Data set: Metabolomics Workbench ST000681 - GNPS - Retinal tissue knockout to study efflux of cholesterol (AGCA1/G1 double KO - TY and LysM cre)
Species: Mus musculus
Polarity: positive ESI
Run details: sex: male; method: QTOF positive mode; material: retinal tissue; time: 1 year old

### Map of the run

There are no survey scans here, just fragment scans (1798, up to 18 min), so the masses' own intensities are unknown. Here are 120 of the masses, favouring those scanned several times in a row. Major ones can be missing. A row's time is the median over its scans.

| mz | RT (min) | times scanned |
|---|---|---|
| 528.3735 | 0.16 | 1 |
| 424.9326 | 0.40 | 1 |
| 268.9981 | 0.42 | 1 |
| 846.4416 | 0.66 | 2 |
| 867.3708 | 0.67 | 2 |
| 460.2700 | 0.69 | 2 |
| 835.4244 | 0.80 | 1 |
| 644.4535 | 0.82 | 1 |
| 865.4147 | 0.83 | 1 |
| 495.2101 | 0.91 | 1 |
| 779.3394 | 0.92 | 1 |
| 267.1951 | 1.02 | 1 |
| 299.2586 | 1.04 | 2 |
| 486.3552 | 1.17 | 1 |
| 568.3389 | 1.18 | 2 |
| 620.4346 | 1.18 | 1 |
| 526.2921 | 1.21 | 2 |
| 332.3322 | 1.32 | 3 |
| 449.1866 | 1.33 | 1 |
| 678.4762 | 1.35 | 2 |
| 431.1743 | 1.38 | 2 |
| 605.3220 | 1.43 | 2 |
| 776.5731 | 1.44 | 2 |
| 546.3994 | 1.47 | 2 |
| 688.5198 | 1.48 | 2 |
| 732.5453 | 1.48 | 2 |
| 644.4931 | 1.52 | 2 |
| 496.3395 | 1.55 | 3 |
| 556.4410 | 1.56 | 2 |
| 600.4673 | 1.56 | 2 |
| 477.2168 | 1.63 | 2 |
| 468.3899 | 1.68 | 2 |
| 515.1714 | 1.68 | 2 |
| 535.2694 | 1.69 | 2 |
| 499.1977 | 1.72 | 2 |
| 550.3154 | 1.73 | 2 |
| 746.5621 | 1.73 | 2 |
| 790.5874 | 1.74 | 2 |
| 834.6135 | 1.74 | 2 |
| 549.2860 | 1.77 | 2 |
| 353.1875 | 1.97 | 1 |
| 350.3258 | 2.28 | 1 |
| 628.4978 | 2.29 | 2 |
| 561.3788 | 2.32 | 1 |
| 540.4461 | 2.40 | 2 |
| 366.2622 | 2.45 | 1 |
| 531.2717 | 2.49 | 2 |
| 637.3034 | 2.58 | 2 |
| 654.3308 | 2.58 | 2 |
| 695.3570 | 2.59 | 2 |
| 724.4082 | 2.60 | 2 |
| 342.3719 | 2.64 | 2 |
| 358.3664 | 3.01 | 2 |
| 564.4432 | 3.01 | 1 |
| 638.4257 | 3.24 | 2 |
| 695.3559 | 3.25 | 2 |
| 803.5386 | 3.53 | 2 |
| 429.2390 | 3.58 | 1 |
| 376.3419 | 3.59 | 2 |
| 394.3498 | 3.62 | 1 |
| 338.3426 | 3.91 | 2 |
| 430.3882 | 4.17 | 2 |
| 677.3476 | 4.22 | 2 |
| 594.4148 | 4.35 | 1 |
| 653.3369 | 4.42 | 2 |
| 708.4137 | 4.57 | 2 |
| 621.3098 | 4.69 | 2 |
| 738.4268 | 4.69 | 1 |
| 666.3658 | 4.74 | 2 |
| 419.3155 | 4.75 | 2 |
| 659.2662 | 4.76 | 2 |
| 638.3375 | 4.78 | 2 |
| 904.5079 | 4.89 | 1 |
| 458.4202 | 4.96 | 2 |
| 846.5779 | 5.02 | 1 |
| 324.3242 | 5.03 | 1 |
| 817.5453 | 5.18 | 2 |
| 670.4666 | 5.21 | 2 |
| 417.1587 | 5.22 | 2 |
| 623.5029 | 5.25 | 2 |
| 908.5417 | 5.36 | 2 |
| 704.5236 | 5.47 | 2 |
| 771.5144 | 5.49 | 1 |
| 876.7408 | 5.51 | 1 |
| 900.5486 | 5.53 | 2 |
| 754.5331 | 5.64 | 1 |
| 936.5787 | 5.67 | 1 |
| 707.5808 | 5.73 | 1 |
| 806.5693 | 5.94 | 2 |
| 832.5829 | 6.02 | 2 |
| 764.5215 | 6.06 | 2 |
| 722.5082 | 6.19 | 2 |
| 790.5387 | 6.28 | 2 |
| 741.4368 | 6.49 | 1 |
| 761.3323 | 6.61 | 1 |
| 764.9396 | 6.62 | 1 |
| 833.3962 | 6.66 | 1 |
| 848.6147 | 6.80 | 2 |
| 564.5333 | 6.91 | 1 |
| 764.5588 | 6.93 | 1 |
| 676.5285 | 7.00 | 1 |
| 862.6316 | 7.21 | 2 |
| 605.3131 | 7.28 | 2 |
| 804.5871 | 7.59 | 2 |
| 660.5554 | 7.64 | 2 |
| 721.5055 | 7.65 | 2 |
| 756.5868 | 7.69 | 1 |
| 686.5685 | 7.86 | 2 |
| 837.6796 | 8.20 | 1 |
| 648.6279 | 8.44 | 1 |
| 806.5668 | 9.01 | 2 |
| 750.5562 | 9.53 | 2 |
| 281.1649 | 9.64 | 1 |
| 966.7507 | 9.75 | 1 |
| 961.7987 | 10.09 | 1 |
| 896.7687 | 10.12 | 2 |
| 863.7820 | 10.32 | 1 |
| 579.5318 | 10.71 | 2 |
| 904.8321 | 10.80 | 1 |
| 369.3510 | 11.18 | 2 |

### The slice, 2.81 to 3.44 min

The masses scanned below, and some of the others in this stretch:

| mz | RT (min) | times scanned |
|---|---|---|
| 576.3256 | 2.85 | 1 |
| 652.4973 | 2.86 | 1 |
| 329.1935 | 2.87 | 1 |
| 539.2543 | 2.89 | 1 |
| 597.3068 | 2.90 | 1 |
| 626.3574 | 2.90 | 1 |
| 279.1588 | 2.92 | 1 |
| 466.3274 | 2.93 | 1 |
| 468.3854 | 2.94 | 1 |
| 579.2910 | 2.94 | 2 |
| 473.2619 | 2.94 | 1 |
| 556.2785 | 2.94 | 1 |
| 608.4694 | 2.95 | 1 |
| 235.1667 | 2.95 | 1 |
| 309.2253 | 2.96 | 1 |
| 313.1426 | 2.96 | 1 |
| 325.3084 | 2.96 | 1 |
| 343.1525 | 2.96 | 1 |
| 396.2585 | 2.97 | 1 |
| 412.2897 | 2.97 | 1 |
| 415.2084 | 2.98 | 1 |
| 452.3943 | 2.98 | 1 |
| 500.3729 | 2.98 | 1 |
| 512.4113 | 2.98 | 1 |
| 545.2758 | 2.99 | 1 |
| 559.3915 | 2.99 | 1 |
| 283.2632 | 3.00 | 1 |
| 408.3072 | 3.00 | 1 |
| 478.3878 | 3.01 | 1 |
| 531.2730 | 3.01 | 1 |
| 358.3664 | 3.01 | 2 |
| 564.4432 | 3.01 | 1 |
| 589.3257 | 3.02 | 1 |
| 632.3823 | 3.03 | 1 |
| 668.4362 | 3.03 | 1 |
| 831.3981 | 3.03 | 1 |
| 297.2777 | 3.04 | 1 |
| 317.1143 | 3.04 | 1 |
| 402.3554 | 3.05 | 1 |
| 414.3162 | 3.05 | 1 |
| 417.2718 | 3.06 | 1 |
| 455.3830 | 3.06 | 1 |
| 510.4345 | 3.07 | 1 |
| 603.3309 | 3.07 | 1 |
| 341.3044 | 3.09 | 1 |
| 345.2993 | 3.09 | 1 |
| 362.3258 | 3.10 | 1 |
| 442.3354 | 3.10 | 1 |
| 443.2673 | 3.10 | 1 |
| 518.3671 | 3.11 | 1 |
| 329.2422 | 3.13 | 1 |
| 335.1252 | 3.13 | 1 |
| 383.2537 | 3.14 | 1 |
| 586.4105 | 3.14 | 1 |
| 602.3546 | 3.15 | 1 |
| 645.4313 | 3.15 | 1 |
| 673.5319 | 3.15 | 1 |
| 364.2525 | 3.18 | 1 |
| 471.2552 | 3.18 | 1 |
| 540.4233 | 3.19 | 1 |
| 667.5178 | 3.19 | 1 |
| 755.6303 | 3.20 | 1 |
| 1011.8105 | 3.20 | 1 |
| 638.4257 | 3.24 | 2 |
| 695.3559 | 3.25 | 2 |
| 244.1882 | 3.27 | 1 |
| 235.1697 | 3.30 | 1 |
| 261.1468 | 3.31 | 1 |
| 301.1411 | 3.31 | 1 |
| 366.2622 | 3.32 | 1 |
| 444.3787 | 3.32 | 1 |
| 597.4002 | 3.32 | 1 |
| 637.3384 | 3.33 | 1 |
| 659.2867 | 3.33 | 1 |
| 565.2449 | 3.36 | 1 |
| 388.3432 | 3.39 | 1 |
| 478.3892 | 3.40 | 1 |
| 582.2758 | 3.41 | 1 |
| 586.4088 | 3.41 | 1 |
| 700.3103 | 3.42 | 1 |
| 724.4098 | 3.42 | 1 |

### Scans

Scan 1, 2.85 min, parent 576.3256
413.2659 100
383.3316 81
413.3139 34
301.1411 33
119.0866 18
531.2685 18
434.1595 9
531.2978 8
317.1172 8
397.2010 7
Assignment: Mass differences fit C2H7N to 531.2685. Fragments with one fitting formula: 119.0866 C9H11+. Formula candidates: C26H52NNaO9P+ 0.23.

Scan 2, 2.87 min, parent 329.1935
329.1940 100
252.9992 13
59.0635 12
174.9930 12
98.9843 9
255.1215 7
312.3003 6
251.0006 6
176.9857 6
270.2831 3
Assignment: No confident match or formula.

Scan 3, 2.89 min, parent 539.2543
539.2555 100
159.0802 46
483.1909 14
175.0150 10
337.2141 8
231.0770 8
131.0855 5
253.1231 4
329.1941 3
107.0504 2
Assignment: Mass differences fit C4H8 to 483.1909. Fragments with one fitting formula: 131.0855 C10H11+.

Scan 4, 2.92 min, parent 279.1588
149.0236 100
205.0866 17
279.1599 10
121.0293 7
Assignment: Tentatively Dibutyl phthalate, CCCCOC(=O)c1ccccc1C(=O)OCCCC or a related isomer (C16H22O4, [M+H]+). (p = 0.52). Likely class: Benzene and substituted derivatives.
Assigned peaks: 121.0293 = C7H5O2+ | 149.0236 = C8H5O3+ | 205.0866 = C12H13O3+ loss of C4H10O | 279.1599 = C16H23O4+ (precursor)
Possible structures for C16H22O4 [M+H]+ (probability): Dibutyl phthalate, CCCCOC(=O)c1ccccc1C(=O)OCCCC (36%) | Octyl hydrogen phthalate, CCCCCCCCOC(=O)c1ccccc1C(=O)O (8%) | Butyl isobutyl phthalate, CCCCOC(=O)c1ccccc1C(=O)OCC(C)C (6%) | Diisobutyl phthalate, CC(C)COC(=O)c1ccccc1C(=O)OCC(C)C (5%) | something else (45%)

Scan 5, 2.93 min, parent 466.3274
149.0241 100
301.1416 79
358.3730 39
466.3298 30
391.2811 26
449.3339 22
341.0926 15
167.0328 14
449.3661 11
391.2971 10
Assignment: Composition C23H49NO6P+; not identified further. A better scan would help confirm this.

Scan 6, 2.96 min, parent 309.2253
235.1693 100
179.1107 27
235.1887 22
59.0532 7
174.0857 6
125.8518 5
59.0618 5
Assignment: Formula candidates: C15H33O6+ 0.11.

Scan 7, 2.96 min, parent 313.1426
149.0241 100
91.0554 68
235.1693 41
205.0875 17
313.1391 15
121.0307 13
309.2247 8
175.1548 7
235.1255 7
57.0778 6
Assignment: Likely Benzyl butyl phthalate, CCCCOC(=O)c1ccccc1C(=O)OCc1ccccc1 or a close isomer (C19H20O4, [M+H]+). A better scan would help confirm this. (p = 0.73).
Assigned peaks: 91.0554 = C7H7+ | 149.0241 = C8H5O3+ | 205.0875 = C12H13O3+

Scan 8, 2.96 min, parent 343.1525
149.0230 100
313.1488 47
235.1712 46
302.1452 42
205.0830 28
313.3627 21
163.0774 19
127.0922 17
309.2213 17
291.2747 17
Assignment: Best ion formula, uncertain: C20H23O5+. Some main peaks are unassigned, so the spectrum may be mixed.

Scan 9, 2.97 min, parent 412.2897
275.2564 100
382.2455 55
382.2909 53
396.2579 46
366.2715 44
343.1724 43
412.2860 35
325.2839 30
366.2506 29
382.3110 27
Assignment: Mass differences fit C2H6O to 366.2506.

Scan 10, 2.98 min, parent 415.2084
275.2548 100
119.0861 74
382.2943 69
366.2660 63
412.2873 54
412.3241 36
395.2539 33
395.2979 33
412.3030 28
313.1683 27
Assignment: Best ion formula, uncertain: C22H32NaO6+. Some main peaks are unassigned, so the spectrum may be mixed.

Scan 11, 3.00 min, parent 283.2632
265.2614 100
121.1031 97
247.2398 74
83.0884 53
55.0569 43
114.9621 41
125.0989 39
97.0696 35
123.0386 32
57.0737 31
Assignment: Composition C18H35O2+; not identified further. Some main peaks are unassigned, so the spectrum may be mixed.

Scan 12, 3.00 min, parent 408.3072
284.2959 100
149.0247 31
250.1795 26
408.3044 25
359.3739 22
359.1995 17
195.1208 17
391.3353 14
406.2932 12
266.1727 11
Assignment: Best ion formula, uncertain: C24H42NO4+. A better scan would help confirm this. (p = 0.78).
Assigned peaks: 149.0247 = C8H5O3+ | 250.1795 = C15H24NO2+ | 284.2959 = C18H38NO+
Possible structures for C24H38O4 [M+NH4]+ (probability): Dioctyl Phthalate, CCCCCCCCOC(=O)c1ccccc1C(=O)OCCCCCCCC (11%) | Diisooctyl phthalate, CC(C)CCCCCOC(=O)c1ccccc1C(=O)OCCCCCC(C)C (7%) | something else (82%)

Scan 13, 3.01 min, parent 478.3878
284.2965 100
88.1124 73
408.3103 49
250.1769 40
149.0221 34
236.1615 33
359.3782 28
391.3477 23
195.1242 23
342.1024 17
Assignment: Best ion formula, uncertain: C29H52NO4+. (p = 0.59).
Assigned peaks: 88.1124 = C5H14N+ | 284.2965 = C18H38NO+ | 408.3103 = C24H42NO4+ loss of C5H10

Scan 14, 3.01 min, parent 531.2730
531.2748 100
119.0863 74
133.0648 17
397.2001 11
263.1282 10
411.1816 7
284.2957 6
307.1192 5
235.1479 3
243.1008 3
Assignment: Best ion formula, uncertain: C33H39O6+. This ion alone may not settle the call. (p = 0.75).
Assigned peaks: 119.0863 = C9H11+ | 133.0648 = C9H9O+ | 235.1479 = C18H19+ | 263.1282 = C15H19O4+ | 307.1192 = C16H19O6+ | 397.2001 = C24H29O5+ | 411.1816 = C24H27O6+ | 531.2748 = C33H39O6+ (precursor)

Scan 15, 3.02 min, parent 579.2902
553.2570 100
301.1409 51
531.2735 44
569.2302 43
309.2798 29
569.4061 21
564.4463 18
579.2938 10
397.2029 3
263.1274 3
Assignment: Best ion formula, uncertain: C32H44NaO8+. Some main peaks are unassigned, so the spectrum may be mixed.

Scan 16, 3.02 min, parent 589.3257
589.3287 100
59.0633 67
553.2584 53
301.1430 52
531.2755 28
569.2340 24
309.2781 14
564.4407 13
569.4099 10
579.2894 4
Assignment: Best ion formula, uncertain: C35H45N2O6+. This ion alone may not settle the call.

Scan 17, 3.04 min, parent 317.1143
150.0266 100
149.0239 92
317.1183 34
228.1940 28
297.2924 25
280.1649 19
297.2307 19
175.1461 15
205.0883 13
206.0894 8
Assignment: Composition C16H22KO4+; not identified further. A better scan would help confirm this. Some main peaks are unassigned, so the spectrum may be mixed.

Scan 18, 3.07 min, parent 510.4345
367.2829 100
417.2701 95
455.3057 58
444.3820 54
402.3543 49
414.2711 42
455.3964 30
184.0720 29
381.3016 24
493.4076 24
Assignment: Best ion formula, uncertain: C27H60NO7+. A better scan would help confirm this. Some main peaks are unassigned, so the spectrum may be mixed.

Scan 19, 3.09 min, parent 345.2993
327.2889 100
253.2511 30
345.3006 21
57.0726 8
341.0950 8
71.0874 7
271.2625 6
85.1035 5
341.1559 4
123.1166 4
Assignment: Probably MG 17:0, C20H40O4, as [M+H]+. A better scan would help confirm this. (p = 0.72).
Assigned peaks: 253.2511 = C17H33O+ loss of C3H8O3 | 271.2625 = C17H35O2+ loss of C3H6O2 | 327.2889 = C20H39O3+ loss of H2O | 345.3006 = C20H41O4+ (precursor)

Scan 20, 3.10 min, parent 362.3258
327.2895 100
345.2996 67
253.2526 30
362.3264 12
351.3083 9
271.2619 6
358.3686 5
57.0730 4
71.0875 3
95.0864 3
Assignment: Elutes with scan 19, and together they fit one molecule, C20H40O4, as [M+H]+ there and [M+NH4]+ here. Probably MG 17:0, C20H40O4, as [M+NH4]+. (p = 0.83).
Assigned peaks: 253.2526 = C17H33O+ | 271.2619 = C17H35O2+ loss of C3H9NO2 | 327.2895 = C20H39O3+ loss of H2O + NH3 | 345.2996 = C20H41O4+ loss of NH3 | 362.3264 = C20H44NO4+ (precursor)

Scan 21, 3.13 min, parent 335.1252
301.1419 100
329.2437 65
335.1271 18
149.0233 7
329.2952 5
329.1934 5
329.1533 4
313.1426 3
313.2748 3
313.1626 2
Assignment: Composition C19H20NaO4+; not identified further. This ion alone may not settle the call. Some main peaks are unassigned, so the spectrum may be mixed.

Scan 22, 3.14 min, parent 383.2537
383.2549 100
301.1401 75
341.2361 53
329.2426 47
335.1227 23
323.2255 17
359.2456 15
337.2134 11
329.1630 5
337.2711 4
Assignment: Elutes with scan 19, and together they fit one molecule, C20H40O4, as [M+H]+ there and [M+K]+ here. That would make the ion C20H40KO4+.

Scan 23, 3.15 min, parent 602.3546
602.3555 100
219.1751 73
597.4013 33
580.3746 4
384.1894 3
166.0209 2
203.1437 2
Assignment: [M+Na]+ of C34H49N3O5, probably Cn1c(=O)n(Cc2cc(C(C)(C)C)c(O)c(C(C)(C)C)c2)c(=O)n(Cc2cc(C(C)(C)C)c(O)c(C(C)(C)C)c2)c1=O. (p = 0.77). Likely class: Benzene and substituted derivatives.
Assigned peaks: 219.1751 = C15H23O+ (piece *Cc1cc(C(C)(C)C)c(O)c(C(C)(C)C)c1) | 602.3555 = C34H49N3NaO5+ (precursor)
Possible structures for C34H49N3O5 [M+Na]+ (probability): Cn1c(=O)n(Cc2cc(C(C)(C)C)c(O)c(C(C)(C)C)c2)c(=O)n(Cc2cc(C(C)(C)C)c(O)c(C(C)(C)C)c2)c1=O (77%) | something else (23%)

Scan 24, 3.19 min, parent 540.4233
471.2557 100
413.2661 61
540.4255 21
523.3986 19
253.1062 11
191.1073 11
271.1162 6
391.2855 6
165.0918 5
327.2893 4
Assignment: Best ion formula, uncertain: C31H58NO6+. This ion alone may not settle the call. Some main peaks are unassigned, so the spectrum may be mixed.

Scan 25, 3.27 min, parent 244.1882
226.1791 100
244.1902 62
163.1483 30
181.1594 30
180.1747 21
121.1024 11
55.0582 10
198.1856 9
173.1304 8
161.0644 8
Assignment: Mass differences fit H2O to 226.1791.

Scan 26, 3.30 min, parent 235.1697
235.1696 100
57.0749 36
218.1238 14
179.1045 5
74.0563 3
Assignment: Best ion formula, uncertain: C15H23O2+. A better scan would help confirm this.

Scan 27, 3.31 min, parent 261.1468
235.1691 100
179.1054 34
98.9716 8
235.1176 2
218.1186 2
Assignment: Best ion formula, uncertain: C16H21O3+. A better scan would help confirm this. Some main peaks are unassigned, so the spectrum may be mixed.

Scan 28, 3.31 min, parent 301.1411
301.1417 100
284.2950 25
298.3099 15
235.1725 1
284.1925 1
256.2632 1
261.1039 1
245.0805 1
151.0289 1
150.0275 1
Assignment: Composition C16H22NaO4+; not identified further. This ion alone may not settle the call.

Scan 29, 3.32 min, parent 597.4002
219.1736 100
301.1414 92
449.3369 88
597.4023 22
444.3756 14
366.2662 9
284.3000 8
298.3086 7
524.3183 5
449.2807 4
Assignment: Formula candidates: C34H53N4O5+ 0.12.

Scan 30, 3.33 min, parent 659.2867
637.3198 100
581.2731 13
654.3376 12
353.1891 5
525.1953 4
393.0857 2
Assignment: Best ion formula, uncertain: C33H50NaO8P2+. Some main peaks are unassigned, so the spectrum may be mixed.

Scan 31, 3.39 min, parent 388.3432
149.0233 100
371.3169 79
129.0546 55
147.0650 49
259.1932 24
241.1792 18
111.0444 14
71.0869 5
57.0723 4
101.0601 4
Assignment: Composition C22H46NO4+; not identified further. (p = 1.00). Likely class: Fatty Acyls.
Assigned peaks: 71.0869 = C5H11+ | 101.0601 = C5H9O2+ | 111.0444 = C6H7O2+ | 129.0546 = C6H9O3+ | 147.0650 = C6H11O4+ | 371.3169 = C22H43O4+ loss of NH3

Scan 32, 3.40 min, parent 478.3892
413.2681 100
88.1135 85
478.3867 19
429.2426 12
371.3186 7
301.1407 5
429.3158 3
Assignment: Best ion formula, uncertain: C29H52NO4+. A better scan would help confirm this. Some main peaks are unassigned, so the spectrum may be mixed.

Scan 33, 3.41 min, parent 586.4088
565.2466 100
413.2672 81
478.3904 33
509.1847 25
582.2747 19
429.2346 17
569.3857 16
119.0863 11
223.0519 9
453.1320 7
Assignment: Mass differences fit NH3 to 569.3857. Fragments with one fitting formula: 119.0863 C9H11+.

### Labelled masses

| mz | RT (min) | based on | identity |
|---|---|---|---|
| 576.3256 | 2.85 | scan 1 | unknown |
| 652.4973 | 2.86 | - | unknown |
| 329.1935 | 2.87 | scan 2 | unknown |
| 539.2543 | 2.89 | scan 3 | unknown |
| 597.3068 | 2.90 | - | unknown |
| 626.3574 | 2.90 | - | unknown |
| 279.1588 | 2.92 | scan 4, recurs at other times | tentatively Dibutyl phthalate or an isomer, C16H22O4 [M+H]+, usually a lab contaminant (perhaps background, or a peak's tail) |
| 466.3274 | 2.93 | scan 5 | probably C23H49NO6P+ |
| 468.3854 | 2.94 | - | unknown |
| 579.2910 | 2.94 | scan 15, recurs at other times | tentatively C32H44NaO8+ (the spectrum may be mixed) (perhaps background, or a peak's tail) |
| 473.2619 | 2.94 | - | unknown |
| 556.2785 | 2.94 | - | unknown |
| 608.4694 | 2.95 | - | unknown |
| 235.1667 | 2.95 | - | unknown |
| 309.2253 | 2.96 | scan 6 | unknown |
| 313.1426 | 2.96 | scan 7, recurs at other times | likely Benzyl butyl phthalate or an isomer, C19H20O4 [M+H]+, usually a lab contaminant (perhaps background, or a peak's tail) |
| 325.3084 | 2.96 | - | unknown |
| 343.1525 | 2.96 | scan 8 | tentatively C20H23O5+ (the spectrum may be mixed) |
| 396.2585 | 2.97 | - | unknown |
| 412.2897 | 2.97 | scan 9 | unknown |
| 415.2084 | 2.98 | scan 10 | tentatively C22H32NaO6+ (the spectrum may be mixed) |
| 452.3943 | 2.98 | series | probably a PEG-type polymer or detergent, in a series 44.026 Da apart in neutral mass |
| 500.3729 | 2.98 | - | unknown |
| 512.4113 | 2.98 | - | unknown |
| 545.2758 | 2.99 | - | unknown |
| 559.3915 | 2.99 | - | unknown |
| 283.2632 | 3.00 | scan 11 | probably C18H35O2+ (the spectrum may be mixed) |
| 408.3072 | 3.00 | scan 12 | tentatively C24H42NO4+ |
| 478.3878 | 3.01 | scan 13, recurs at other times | tentatively C29H52NO4+ (perhaps background, or a peak's tail) |
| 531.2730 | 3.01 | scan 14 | tentatively C33H39O6+ |
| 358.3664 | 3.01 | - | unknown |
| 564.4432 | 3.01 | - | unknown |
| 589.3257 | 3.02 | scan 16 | tentatively C35H45N2O6+ |
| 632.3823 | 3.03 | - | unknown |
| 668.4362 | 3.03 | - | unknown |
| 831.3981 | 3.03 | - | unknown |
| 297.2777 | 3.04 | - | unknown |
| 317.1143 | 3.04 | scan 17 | probably C16H22KO4+ (the spectrum may be mixed) |
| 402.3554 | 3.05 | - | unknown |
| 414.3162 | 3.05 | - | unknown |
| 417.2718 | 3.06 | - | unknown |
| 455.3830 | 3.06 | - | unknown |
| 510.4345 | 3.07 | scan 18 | tentatively C27H60NO7+ (the spectrum may be mixed) |
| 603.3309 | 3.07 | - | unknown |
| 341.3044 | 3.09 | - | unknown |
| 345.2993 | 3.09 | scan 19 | likely MG 17:0, C20H40O4 [M+H]+ |
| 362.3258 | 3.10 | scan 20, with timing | probably [M+NH4]+ of the molecule that gives 345.2993 (likely MG 17:0) |
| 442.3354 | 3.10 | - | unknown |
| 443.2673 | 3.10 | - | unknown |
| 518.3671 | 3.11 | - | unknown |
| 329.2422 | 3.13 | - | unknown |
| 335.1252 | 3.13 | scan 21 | probably C19H20NaO4+ (the spectrum may be mixed) |
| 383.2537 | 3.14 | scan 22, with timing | probably [M+K]+ of the molecule that gives 345.2993 (likely MG 17:0) |
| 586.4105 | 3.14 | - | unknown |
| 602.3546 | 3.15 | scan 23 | likely Cn1c(=O)n(Cc2cc(C(C)(C)C)c(O)c(C(C)(C)C)c2)c(=O)n(Cc2cc(C(C)(C)C)c(O)c(C(C)(C)C)c2)c1=O, C34H49N3O5 [M+Na]+, usually a lab contaminant |
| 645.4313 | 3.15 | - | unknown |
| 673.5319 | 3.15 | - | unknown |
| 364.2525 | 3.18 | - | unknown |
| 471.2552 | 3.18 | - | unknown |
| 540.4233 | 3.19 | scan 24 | tentatively C31H58NO6+ (the spectrum may be mixed) |
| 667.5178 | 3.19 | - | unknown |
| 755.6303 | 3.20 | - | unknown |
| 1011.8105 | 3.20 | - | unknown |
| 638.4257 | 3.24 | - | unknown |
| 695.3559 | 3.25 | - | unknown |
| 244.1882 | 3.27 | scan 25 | unknown |
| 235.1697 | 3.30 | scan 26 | tentatively C15H23O2+ |
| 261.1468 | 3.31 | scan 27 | tentatively C16H21O3+ (the spectrum may be mixed) |
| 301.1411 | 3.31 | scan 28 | probably C16H22NaO4+ |
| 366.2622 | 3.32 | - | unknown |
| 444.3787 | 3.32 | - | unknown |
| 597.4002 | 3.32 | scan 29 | unknown |
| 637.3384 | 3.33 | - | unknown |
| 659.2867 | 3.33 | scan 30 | tentatively C33H50NaO8P2+ (the spectrum may be mixed) |
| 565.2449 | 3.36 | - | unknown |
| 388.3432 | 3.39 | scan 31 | C22H46NO4+ |
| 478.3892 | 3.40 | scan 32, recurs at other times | tentatively C29H52NO4+ (the spectrum may be mixed) (perhaps background, or a peak's tail) |
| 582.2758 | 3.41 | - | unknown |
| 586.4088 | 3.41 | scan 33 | unknown |
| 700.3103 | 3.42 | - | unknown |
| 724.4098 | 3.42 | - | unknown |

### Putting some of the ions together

- At 3.09 min, 3 masses probably come from one molecule, likely MG 17:0 (C20H40O4): 345.2993 [M+H]+, 362.3258 [M+NH4]+ and 383.2537 [M+K]+.